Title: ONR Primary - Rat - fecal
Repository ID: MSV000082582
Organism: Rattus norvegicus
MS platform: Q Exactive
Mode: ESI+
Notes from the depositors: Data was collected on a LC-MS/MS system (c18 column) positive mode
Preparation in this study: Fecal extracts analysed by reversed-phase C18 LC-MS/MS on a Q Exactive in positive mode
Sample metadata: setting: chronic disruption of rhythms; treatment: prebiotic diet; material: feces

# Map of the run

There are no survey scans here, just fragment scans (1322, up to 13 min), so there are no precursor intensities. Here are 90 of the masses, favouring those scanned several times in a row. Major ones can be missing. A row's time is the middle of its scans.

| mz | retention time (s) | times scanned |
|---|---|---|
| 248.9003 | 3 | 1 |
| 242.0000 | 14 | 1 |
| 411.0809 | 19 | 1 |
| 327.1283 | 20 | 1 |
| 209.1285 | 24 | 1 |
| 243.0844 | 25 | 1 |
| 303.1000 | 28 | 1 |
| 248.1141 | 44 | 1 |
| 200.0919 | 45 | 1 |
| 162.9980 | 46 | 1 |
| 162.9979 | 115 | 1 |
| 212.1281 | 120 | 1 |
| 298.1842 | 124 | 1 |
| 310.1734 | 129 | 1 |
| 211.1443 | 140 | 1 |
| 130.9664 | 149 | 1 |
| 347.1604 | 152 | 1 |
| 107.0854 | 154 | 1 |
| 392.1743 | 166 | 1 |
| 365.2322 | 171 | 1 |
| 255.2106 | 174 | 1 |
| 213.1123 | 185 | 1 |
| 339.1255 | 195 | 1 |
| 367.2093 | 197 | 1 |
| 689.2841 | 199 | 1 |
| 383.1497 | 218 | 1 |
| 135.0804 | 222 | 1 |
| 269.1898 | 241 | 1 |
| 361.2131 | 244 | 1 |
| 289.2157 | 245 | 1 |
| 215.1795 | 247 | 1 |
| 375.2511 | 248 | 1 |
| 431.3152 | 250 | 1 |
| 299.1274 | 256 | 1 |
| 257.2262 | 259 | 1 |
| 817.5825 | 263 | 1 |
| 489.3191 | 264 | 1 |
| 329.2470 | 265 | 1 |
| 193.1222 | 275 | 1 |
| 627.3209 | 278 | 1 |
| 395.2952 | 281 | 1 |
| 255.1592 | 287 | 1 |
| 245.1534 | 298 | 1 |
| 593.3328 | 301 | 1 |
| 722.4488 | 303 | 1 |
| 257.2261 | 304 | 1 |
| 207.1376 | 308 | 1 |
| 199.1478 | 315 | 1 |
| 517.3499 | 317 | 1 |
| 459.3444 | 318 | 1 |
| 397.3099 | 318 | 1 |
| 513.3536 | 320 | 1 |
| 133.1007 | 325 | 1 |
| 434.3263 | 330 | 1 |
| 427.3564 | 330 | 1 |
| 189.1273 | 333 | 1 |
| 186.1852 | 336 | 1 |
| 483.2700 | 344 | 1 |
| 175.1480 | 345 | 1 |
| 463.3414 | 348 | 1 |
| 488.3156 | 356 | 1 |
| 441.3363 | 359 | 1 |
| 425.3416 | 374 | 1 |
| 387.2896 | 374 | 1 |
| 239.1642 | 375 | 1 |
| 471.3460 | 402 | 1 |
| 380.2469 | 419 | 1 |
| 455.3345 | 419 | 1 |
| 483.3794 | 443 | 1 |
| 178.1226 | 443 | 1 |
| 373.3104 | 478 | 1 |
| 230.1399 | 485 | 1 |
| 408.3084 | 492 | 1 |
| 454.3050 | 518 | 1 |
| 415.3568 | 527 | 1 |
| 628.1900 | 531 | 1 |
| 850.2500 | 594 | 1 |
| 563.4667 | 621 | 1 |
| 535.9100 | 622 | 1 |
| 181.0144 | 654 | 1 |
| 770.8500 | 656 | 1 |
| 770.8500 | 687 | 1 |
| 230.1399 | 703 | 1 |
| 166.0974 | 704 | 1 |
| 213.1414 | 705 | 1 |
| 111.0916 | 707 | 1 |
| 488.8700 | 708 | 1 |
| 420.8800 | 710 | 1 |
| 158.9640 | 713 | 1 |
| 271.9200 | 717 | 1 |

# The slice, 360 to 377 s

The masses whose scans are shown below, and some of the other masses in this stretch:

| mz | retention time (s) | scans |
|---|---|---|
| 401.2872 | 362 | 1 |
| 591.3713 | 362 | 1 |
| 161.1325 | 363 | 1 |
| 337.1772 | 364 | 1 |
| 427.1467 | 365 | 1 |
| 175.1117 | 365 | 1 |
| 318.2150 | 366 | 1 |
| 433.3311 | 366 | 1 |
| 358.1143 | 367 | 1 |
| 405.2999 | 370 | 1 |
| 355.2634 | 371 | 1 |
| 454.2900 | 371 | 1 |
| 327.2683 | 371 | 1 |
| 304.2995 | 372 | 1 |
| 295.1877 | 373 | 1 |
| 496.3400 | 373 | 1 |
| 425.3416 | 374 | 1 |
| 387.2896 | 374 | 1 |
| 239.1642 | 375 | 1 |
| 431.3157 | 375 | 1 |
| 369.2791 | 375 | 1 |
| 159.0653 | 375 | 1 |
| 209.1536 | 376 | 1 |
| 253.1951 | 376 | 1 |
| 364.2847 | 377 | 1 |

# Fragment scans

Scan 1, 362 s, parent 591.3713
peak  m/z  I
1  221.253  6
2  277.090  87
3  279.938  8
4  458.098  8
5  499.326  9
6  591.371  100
[M+Na]+ of C28H56O11; best candidate, uncertain: CCCCCCCCCC(=O)OCCOCCOCCOCCOCCOCCOCCOCCOCCO. Estimated probability 0.61. Likely class: Fatty Acyls. Another ion of the same compound would help confirm this.
Peaks: 277.090 C9H18NaO8+; 591.371 precursor

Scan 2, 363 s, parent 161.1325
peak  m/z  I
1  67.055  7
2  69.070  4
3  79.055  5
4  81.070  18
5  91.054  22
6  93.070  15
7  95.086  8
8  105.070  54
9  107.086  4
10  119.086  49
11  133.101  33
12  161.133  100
Ion formula C12H17+; adduct and structure open. Estimated probability 0.99.
Peaks: 67.055 C5H7+ loss of C7H10; 69.070 C5H9+ loss of C7H8; 79.055 C6H7+ loss of C6H10; 81.070 C6H9+ loss of C6H8; 91.054 C7H7+ loss of C5H10; 93.070 C7H9+ loss of C5H8; 95.086 C7H11+ loss of C5H6; 105.070 C8H9+ loss of C4H8; 107.086 C8H11+ loss of C4H6; 119.086 C9H11+ loss of C3H6; 133.101 C10H13+ loss of C2H4; 161.133 precursor

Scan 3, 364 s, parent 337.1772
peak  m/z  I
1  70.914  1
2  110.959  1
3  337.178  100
Best ion formula, uncertain: C18H21N6O+. A better scan would help confirm this.

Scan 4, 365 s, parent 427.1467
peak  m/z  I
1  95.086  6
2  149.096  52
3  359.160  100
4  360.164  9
Candidate ion formulas, none certain: C20H24N2NaO7+, score 0.12. Low-mass fragments fit 149.096 C10H13O+, 95.086 C7H11+.

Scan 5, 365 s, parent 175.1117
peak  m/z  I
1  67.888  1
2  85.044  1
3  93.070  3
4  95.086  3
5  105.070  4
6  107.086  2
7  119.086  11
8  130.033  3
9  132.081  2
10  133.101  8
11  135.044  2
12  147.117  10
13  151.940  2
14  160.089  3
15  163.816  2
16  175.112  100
Ion formula C12H15O+; adduct and structure open. Estimated probability 0.99.
Peaks: 93.070 C7H9+ loss of C5H6O; 95.086 C7H11+ loss of C5H4O; 105.070 C8H9+ loss of C4H6O; 107.086 C8H11+ loss of C4H4O; 119.086 C9H11+ loss of C3H4O; 133.101 C10H13+ loss of C2H2O; 147.117 C11H15+ loss of CO; 160.089 C11H12O+•; 175.112 precursor

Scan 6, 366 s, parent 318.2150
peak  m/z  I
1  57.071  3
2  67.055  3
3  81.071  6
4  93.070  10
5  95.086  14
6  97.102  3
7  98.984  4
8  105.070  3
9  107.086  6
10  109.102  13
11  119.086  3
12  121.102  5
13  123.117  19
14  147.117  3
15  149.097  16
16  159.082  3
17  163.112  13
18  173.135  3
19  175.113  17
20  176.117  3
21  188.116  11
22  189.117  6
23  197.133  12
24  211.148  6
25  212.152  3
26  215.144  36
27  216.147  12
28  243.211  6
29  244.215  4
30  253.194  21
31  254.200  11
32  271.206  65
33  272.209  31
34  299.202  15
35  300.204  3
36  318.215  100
Best ion formula, uncertain: C20H29O3+. What was isolated is the M+1 isotope of that ion. Estimated probability 0.75.

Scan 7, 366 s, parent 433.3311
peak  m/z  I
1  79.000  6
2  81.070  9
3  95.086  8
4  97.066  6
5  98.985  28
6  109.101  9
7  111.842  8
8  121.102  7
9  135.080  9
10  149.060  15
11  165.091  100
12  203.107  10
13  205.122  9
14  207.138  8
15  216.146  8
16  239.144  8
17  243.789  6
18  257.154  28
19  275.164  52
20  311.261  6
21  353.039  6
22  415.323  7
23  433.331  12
Ion formula C27H45O4+; adduct and structure open. Estimated probability 0.96.
Peaks: 81.070 C6H9+; 95.086 C7H11+; 97.066 C6H9O+; 109.101 C8H13+; 121.102 C9H13+; 135.080 C9H11O+; 149.060 C9H9O2+; 165.091 C10H13O2+; 203.107 C13H15O2+; 205.122 C13H17O2+; 207.138 C13H19O2+; 275.164 C17H23O3+ loss of C10H22O; 415.323 C27H43O3+ loss of H2O; 433.331 precursor

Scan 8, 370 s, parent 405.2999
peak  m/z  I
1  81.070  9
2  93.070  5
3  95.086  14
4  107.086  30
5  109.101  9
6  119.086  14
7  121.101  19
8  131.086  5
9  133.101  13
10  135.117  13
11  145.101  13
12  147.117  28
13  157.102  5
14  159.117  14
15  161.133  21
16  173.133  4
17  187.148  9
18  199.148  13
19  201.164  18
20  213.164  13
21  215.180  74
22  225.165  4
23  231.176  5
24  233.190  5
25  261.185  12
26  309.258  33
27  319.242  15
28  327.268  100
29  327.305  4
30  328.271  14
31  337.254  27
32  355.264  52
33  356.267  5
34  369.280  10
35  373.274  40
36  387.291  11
Formula C25H40O4, ion [M+H]+. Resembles methyl (3alpha)-3-hydroxy-12-oxocholan-24-oate (C12CC(=O)C3(C)C(C(C)CCC(=O)OC)CCC3C1CCC1CC(O)CCC12C) but not peak for peak; possibly an isomer.
Peaks: 81.070 C6H9+; 93.070 C7H9+; 95.086 C7H11+; 107.086 C8H11+; 109.101 C8H13+; 119.086 C9H11+; 121.101 C9H13+; 131.086 C10H11+; 133.101 C10H13+; 135.117 C10H15+; 145.101 C11H13+; 147.117 C11H15+; 157.102 C12H13+; 159.117 C12H15+; 161.133 C12H17+; 173.133 C13H17+; 187.148 C14H19+; 199.148 C15H19+; 201.164 C15H21+; 213.164 C16H21+ loss of C9H20O4; 215.180 C16H23+ loss of C9H18O4; 309.258 C23H33+; 319.242 C24H31+; 327.268 C23H35O+ loss of C2H6O3; 337.254 C24H33O+; 355.264 C24H35O2+; 369.280 C25H37O2+ loss of 2 H2O; 373.274 C24H37O3+ loss of CH4O; 387.291 C25H39O3+ loss of H2O

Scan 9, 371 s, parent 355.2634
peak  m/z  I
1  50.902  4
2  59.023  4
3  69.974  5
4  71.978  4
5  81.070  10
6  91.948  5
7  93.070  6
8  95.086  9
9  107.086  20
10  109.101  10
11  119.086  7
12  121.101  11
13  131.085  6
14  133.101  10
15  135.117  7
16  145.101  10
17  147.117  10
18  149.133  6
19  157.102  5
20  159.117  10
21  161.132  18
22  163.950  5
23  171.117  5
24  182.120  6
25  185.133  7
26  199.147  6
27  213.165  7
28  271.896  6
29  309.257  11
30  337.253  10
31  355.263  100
Ion formula C24H35O2+; adduct and structure open. May be an in-source fragment. Estimated probability 1.00.
Peaks: 81.070 C6H9+; 93.070 C7H9+; 95.086 C7H11+; 107.086 C8H11+; 109.101 C8H13+; 119.086 C9H11+; 121.101 C9H13+; 131.085 C10H11+; 133.101 C10H13+; 135.117 C10H15+; 145.101 C11H13+; 147.117 C11H15+; 149.133 C11H17+; 159.117 C12H15+ loss of C12H20O2; 161.132 C12H17+ loss of C12H18O2; 171.117 C13H15+ loss of C11H20O2; 185.133 C14H17+ loss of C10H18O2; 309.257 C23H33+ loss of CH2O2; 337.253 C24H33O+ loss of H2O; 355.263 precursor

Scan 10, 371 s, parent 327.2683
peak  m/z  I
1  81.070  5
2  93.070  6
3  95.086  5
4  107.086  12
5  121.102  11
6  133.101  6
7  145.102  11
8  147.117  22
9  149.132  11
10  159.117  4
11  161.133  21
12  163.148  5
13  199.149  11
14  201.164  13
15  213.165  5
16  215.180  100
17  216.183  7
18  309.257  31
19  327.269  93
Ion formula C23H35O+; adduct and structure open. Estimated probability 1.00.
Peaks: 81.070 C6H9+; 93.070 C7H9+; 95.086 C7H11+; 107.086 C8H11+; 121.102 C9H13+; 133.101 C10H13+ loss of C13H22O; 145.102 C11H13+ loss of C12H22O; 147.117 C11H15+ loss of C12H20O; 149.132 C11H17+ loss of C12H18O; 159.117 C12H15+ loss of C11H20O; 161.133 C12H17+ loss of C11H18O; 163.148 C12H19+ loss of C11H16O; 199.149 C15H19+ loss of C8H16O; 201.164 C15H21+ loss of C8H14O; 215.180 C16H23+ loss of C7H12O; 309.257 C23H33+ loss of H2O; 327.269 precursor

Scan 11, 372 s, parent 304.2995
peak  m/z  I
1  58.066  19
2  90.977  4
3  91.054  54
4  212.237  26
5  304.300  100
Ion formula C21H38N+; adduct and structure open. Estimated probability 1.00.
Peaks: 58.066 C3H8N+; 91.054 C7H7+; 212.237 C14H30N+ loss of C7H8; 304.300 precursor

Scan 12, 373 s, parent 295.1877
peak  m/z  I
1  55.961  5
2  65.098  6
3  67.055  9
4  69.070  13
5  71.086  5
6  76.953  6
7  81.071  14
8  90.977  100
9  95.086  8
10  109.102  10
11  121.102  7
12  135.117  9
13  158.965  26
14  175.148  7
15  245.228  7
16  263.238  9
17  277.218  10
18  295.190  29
Low-mass fragments fit 109.102 C8H13+, 95.086 C7H11+, 81.071 C6H9+, 71.086 C5H11+, 69.070 C5H9+, 67.055 C5H7+.

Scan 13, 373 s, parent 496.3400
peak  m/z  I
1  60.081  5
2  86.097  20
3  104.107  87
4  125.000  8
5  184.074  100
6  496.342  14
[M+H]+ of LPC 16:0, C24H50NO7P (rule-based lipid annotation). The spectrum gives chain length, not branching or attachment site.
Peaks: 60.081 C3H10N+; 86.097 C5H12N+; 104.107 C5H14NO+; 125.000 C2H6O4P+; 184.074 C5H15NO4P+; 496.342 precursor

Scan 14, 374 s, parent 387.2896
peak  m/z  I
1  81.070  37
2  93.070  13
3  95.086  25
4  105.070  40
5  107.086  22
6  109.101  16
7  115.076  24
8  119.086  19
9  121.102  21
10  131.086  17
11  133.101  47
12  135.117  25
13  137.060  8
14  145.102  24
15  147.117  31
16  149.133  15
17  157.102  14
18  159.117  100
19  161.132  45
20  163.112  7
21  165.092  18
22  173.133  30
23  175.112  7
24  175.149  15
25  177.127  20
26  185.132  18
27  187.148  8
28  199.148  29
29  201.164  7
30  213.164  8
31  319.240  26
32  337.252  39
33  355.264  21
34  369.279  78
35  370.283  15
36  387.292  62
Appears at about the same time as scan 8, and together they fit one molecule, C25H40O4, as [M+H]+ there and [M+H-H2O]+ here. So this ion is probably C25H39O3+.
Peaks: 81.070 C6H9+; 93.070 C7H9+; 95.086 C7H11+; 105.070 C8H9+; 107.086 C8H11+; 109.101 C8H13+; 115.076 C6H11O2+; 119.086 C9H11+; 121.102 C9H13+; 131.086 C10H11+; 133.101 C10H13+; 135.117 C10H15+; 137.060 C8H9O2+; 145.102 C11H13+; 147.117 C11H15+; 149.133 C11H17+; 157.102 C12H13+; 159.117 C12H15+; 161.132 C12H17+; 163.112 C11H15O+; 165.092 C10H13O2+; 173.133 C13H17+; 175.112 C12H15O+; 175.149 C13H19+; 177.127 C12H17O+; 185.132 C14H17+; 187.148 C14H19+; 199.148 C15H19+ loss of C10H20O3; 201.164 C15H21+ loss of C10H18O3; 213.164 C16H21+ loss of C9H18O3; 337.252 C24H33O+; 355.264 C24H35O2+ loss of CH4O; 369.279 C25H37O2+ loss of H2O; 387.292 precursor

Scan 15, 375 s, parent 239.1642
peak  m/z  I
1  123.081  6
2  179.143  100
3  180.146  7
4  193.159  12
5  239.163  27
[M+H]+ of C14H22O3; a weak lead is 3,4-Dimethyl-5-pentyl-2-furanpropanoic acid, CCCCCc1oc(CCC(=O)O)c(C)c1C or something close to it. Estimated probability 0.56.
Peaks: 123.081 C8H11O+ loss of C6H12O2; 179.143 C12H19O+ loss of C2H4O2; 193.159 C13H21O+ loss of CH2O2; 239.163 precursor
Candidates for C14H22O3 [M+H]+, with the chance of each: 3,4-Dimethyl-5-pentyl-2-furanpropanoic acid, CCCCCc1oc(CCC(=O)O)c(C)c1C, p=43%; none of these, p=57%

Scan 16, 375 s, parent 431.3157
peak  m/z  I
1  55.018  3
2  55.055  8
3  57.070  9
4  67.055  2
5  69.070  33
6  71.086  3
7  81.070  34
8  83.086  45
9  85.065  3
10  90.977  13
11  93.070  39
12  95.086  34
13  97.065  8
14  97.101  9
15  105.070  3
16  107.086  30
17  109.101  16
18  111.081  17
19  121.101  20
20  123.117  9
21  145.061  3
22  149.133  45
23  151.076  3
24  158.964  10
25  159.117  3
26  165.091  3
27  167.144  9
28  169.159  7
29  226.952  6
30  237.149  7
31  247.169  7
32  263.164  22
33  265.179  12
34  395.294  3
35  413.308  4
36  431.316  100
Ion formula C27H43O4+; adduct and structure open. Estimated probability 0.95.
Peaks: 55.018 C3H3O+; 55.055 C4H7+; 57.070 C4H9+; 67.055 C5H7+; 69.070 C5H9+; 71.086 C5H11+; 81.070 C6H9+; 83.086 C6H11+; 85.065 C5H9O+; 93.070 C7H9+; 95.086 C7H11+; 97.065 C6H9O+; 97.101 C7H13+; 105.070 C8H9+; 107.086 C8H11+; 109.101 C8H13+; 111.081 C7H11O+; 121.101 C9H13+; 123.117 C9H15+; 149.133 C11H17+; 151.076 C9H11O2+; 159.117 C12H15+; 165.091 C10H13O2+; 167.144 C11H19O+; 169.159 C11H21O+; 237.149 C14H21O3+ loss of C13H22O; 247.169 C16H23O2+ loss of C11H20O2; 263.164 C16H23O3+ loss of C11H20O; 265.179 C16H25O3+ loss of C11H18O; 395.294 C27H39O2+ loss of 2 H2O; 431.316 precursor

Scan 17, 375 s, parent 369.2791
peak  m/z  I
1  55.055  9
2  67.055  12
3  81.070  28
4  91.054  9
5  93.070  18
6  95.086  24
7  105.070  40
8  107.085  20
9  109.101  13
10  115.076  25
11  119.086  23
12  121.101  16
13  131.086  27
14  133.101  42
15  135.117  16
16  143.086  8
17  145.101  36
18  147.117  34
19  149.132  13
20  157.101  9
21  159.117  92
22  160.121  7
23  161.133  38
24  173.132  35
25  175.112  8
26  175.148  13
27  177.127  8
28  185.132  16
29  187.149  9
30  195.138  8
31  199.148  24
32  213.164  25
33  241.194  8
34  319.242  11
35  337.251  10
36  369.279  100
Appears at about the same time as scan 8, and the two masses fit one molecule, C25H40O4, as [M+H]+ there and [M+H-2H2O]+ here. The ion is then C25H37O2+.
Peaks: 55.055 C4H7+; 67.055 C5H7+; 81.070 C6H9+; 91.054 C7H7+; 93.070 C7H9+; 95.086 C7H11+; 105.070 C8H9+; 107.085 C8H11+; 109.101 C8H13+; 115.076 C6H11O2+; 119.086 C9H11+; 121.101 C9H13+; 131.086 C10H11+; 133.101 C10H13+; 135.117 C10H15+; 143.086 C11H11+; 145.101 C11H13+; 147.117 C11H15+; 149.132 C11H17+; 157.101 C12H13+; 159.117 C12H15+; 161.133 C12H17+; 173.132 C13H17+ loss of C12H20O2; 175.112 C12H15O+ loss of C13H22O; 175.148 C13H19+ loss of C12H18O2; 177.127 C12H17O+ loss of C13H20O; 185.132 C14H17+ loss of C11H20O2; 187.149 C14H19+ loss of C11H18O2; 195.138 C12H19O2+ loss of C13H18; 199.148 C15H19+ loss of C10H18O2; 213.164 C16H21+ loss of C9H16O2; 241.194 C18H25+ loss of C7H12O2; 319.242 C24H31+; 369.279 precursor

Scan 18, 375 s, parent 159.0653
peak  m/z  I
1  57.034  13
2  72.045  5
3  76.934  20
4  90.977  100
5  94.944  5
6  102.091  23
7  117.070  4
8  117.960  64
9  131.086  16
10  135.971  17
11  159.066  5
Best ion formula, uncertain: C7H11O4+. Much of the strong signal is not assigned to this ion.

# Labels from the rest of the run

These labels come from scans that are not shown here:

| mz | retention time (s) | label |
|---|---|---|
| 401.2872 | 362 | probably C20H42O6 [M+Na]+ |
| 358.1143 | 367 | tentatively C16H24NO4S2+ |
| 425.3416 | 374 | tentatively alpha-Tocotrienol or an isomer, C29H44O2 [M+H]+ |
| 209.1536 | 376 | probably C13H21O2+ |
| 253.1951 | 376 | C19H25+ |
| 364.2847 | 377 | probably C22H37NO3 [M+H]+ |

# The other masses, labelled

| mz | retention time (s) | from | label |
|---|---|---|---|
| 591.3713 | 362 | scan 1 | tentatively CCCCCCCCCC(=O)OCCOCCOCCOCCOCCOCCOCCOCCOCCO, C28H56O11 [M+Na]+, usually a lab contaminant |
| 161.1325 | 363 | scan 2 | C12H17+ |
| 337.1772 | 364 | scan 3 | tentatively C18H21N6O+ |
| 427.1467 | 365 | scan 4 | unknown |
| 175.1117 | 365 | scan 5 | C12H15O+ |
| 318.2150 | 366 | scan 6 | perhaps an isotope peak of C20H29O3+ |
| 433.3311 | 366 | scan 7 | C27H45O4+ |
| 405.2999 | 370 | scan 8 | tentatively methyl (3alpha)-3-hydroxy-12-oxocholan-24-oate or an isomer, C25H40O4 [M+H]+ |
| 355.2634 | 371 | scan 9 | C24H35O2+ |
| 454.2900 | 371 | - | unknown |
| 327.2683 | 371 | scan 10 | C23H35O+ |
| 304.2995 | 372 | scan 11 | C21H38N+ |
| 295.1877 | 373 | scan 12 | unknown |
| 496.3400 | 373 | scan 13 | LPC 16:0, C24H50NO7P [M+H]+ |
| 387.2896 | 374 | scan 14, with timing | probably [M+H-H2O]+ of the molecule that gives 405.2999 (C25H40O4) |
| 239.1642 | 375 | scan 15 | tentatively 3,4-Dimethyl-5-pentyl-2-furanpropanoic acid or an isomer, C14H22O3 [M+H]+ |
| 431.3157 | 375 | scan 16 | C27H43O4+ |
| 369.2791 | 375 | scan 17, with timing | probably [M+H-2H2O]+ of the molecule that gives 405.2999 (C25H40O4) |
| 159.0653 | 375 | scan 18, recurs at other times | tentatively C7H11O4+ (the spectrum may be mixed) (perhaps background, or a peak's tail) |

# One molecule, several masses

- At 370 s, 3 masses probably come from one molecule, tentatively methyl (3alpha)-3-hydroxy-12-oxocholan-24-oate or an isomer (C25H40O4): 405.2999 [M+H]+, 387.2896 [M+H-H2O]+ and 369.2791 [M+H-2H2O]+.